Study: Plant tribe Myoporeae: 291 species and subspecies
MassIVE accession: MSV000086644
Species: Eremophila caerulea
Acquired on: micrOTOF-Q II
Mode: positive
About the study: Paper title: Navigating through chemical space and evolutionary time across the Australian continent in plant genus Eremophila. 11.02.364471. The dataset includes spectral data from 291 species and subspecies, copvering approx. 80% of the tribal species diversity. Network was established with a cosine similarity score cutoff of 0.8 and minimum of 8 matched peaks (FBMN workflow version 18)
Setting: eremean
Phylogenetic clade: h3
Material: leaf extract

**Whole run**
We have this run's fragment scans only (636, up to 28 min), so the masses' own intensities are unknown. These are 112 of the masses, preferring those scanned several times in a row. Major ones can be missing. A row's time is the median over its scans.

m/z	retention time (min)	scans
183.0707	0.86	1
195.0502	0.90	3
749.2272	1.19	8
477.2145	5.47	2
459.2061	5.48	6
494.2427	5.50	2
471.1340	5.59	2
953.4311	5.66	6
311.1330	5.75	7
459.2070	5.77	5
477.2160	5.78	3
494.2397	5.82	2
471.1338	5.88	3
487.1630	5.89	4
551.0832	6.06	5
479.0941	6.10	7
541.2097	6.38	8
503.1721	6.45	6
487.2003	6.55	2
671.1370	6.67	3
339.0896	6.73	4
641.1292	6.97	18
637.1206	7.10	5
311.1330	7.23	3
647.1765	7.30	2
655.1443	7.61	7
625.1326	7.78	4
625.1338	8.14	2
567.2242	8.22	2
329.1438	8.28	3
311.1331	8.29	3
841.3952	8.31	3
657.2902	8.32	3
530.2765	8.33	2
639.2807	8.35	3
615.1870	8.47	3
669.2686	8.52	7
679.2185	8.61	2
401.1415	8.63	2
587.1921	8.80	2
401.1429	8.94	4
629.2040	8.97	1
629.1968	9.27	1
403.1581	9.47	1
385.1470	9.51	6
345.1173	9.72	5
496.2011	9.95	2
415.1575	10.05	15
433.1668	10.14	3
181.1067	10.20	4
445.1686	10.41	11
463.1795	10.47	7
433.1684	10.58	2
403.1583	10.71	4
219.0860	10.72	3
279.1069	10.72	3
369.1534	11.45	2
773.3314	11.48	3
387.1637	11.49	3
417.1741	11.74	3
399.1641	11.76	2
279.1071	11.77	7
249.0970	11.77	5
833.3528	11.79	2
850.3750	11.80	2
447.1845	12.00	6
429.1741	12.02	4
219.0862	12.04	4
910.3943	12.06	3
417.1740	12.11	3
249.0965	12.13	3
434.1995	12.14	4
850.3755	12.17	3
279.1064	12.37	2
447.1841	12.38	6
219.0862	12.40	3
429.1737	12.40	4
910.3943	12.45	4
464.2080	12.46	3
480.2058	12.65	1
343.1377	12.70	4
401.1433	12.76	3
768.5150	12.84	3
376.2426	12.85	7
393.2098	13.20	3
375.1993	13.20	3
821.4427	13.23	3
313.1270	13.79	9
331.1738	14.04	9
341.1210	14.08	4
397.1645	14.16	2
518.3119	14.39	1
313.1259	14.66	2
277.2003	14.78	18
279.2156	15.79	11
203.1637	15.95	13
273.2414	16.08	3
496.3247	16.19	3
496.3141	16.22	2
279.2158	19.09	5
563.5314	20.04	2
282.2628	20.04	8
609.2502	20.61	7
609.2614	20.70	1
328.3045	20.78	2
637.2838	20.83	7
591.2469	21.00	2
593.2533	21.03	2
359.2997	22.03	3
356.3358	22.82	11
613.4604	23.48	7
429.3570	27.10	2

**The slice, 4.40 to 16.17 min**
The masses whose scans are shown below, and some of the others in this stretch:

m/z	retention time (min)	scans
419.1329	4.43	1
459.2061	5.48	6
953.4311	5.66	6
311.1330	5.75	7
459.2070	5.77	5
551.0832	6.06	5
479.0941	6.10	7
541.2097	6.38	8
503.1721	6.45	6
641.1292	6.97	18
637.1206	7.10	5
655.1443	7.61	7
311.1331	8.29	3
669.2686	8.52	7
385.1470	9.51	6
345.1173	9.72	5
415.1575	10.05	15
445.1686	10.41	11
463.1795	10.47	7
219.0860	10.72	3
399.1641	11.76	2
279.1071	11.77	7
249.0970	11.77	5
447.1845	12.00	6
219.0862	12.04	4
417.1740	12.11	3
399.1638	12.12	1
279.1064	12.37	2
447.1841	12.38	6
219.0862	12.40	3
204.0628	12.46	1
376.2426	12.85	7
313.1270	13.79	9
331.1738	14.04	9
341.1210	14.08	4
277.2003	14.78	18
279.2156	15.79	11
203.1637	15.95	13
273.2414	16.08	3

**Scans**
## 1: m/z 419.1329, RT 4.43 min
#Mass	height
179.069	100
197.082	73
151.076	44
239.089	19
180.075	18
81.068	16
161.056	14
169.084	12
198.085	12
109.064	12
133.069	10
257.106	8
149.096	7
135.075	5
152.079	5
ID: Ion formula probably C21H23O9+. Confidence 0.83.

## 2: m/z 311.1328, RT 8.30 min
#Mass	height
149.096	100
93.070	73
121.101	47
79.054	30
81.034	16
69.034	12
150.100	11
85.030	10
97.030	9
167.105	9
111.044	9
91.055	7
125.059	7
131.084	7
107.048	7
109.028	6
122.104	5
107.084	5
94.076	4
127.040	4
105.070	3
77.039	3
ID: Ion formula probably C11H20N4NaO5+. The call may need more than this one scan. Confidence 0.57.

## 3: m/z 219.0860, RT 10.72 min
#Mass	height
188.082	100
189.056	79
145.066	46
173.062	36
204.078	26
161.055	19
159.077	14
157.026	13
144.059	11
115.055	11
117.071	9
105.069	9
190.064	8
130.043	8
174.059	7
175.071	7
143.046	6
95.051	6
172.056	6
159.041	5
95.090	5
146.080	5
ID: Probably not a sample metabolite as such: calcium adduct ion, CaC6H17N3O3+. Confidence 0.70.

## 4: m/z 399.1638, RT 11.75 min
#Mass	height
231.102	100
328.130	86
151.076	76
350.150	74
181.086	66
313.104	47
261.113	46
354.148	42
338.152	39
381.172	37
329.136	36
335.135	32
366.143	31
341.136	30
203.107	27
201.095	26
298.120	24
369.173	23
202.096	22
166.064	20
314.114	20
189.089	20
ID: Probably not a sample metabolite as such: calcium adduct ion, CaC18H31O7+. Confidence 0.58.

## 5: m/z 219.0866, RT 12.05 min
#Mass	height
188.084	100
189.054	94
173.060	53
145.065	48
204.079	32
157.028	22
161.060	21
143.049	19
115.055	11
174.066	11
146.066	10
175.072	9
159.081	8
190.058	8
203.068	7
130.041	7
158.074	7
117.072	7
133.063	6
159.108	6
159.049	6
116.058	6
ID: Probably not a sample metabolite as such: calcium adduct ion, CaC6H17N3O3+. Confidence 0.70.

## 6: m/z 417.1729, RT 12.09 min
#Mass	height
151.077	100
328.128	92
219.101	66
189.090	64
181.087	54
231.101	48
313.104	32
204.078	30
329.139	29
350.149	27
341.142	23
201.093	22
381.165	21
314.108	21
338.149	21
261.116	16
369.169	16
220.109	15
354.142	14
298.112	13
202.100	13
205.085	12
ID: Ion formula probably C19H29O10+. The call may need more than this one scan. Confidence 0.53.

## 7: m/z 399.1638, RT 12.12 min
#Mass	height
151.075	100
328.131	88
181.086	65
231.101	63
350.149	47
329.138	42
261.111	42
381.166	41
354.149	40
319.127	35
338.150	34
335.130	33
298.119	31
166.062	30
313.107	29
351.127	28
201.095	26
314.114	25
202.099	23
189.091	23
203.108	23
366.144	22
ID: Probably not a sample metabolite as such: calcium adduct ion, CaC18H31O7+. Confidence 0.58.

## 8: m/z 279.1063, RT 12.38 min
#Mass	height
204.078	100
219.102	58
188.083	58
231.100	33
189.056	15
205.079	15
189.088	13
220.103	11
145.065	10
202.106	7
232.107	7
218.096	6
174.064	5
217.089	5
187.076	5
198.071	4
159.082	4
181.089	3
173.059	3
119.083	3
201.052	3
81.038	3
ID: Probably not a sample metabolite as such: calcium adduct ion, CaC17H19O+. Confidence 0.55.

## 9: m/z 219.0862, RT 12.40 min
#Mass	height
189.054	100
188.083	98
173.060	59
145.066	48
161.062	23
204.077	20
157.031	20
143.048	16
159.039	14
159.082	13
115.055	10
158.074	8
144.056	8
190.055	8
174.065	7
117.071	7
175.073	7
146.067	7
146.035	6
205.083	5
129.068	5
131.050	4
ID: Probably not a sample metabolite as such: calcium adduct ion, CaC6H17N3O3+. Confidence 0.70.

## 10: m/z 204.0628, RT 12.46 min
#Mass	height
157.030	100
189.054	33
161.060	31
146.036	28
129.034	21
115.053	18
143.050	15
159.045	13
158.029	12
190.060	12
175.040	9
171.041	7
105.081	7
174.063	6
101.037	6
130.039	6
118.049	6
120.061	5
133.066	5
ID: Ion formula probably C11H10NO3+. Confidence 0.63.

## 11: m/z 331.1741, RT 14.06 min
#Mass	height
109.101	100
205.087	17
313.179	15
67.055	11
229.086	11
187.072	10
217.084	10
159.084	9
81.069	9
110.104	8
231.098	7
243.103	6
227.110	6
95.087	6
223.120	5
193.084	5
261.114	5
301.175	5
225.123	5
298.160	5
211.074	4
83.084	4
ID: Ion formula probably C16H27O7+. The call may need more than this one scan. Confidence 0.50.

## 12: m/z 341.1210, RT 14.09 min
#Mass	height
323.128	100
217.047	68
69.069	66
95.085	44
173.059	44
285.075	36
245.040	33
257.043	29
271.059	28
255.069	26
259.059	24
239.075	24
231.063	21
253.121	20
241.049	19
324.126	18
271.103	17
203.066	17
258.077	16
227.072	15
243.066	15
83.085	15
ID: Ion formula probably C16H21O8+. The call may need more than this one scan.

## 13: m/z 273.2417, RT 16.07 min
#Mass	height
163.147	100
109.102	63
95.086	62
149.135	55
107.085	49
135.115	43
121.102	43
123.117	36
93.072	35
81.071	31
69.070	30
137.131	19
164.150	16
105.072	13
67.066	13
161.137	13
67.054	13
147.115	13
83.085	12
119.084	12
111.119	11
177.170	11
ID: Ion formula probably C16H33O3+. Confidence 0.61.

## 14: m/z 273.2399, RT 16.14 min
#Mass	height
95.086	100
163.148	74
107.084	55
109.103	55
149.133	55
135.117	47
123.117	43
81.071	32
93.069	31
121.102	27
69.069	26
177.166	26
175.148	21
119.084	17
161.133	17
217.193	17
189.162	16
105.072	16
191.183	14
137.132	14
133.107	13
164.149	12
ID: Ion formula probably C16H33O3+. Confidence 0.61.

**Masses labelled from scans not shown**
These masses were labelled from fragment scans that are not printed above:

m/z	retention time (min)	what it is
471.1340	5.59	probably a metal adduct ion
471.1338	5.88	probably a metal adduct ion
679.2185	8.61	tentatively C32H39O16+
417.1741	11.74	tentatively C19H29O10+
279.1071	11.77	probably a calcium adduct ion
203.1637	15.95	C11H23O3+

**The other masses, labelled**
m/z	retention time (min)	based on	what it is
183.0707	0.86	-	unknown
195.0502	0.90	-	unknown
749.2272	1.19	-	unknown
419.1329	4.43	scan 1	tentatively C21H23O9+
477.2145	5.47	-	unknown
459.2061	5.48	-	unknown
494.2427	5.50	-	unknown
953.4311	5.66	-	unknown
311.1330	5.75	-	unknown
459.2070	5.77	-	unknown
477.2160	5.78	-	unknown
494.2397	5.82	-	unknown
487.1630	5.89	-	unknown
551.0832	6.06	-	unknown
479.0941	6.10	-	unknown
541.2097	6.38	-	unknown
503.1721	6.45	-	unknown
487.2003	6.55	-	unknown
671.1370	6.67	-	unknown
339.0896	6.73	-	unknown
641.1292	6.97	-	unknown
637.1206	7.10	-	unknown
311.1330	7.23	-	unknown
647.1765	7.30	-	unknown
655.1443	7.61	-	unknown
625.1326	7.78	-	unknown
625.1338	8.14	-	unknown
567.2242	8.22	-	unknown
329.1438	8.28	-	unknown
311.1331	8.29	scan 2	tentatively C11H20N4NaO5+
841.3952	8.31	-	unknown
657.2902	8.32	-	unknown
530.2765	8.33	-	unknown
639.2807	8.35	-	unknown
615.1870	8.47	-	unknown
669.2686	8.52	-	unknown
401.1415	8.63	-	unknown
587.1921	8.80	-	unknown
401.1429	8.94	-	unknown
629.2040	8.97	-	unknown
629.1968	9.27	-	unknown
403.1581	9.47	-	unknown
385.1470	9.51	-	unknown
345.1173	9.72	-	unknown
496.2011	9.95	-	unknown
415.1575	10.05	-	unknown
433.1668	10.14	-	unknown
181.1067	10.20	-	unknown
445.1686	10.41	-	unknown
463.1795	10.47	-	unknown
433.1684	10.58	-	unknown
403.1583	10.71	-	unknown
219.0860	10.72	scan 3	probably a calcium adduct ion
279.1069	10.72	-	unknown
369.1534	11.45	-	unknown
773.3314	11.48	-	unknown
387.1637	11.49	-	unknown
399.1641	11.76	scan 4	probably a calcium adduct ion
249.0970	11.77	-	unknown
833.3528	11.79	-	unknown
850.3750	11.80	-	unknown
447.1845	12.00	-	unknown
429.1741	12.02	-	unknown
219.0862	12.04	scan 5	probably a calcium adduct ion
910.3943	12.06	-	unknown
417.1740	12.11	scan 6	tentatively C19H29O10+
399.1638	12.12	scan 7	probably a calcium adduct ion
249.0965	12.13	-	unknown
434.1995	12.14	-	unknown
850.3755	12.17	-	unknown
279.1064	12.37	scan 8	probably a calcium adduct ion
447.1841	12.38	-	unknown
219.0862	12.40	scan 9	probably a calcium adduct ion
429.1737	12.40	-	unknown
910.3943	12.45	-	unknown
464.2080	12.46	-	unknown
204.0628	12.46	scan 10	tentatively C11H10NO3+
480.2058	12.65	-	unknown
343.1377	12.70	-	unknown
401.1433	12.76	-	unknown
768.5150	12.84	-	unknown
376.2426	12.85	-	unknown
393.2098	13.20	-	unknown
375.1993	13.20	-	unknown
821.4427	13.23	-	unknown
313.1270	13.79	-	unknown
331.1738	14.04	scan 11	tentatively C16H27O7+
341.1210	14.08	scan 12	tentatively C16H21O8+
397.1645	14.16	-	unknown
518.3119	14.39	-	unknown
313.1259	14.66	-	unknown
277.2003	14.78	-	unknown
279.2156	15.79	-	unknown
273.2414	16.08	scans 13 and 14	tentatively C16H33O3+
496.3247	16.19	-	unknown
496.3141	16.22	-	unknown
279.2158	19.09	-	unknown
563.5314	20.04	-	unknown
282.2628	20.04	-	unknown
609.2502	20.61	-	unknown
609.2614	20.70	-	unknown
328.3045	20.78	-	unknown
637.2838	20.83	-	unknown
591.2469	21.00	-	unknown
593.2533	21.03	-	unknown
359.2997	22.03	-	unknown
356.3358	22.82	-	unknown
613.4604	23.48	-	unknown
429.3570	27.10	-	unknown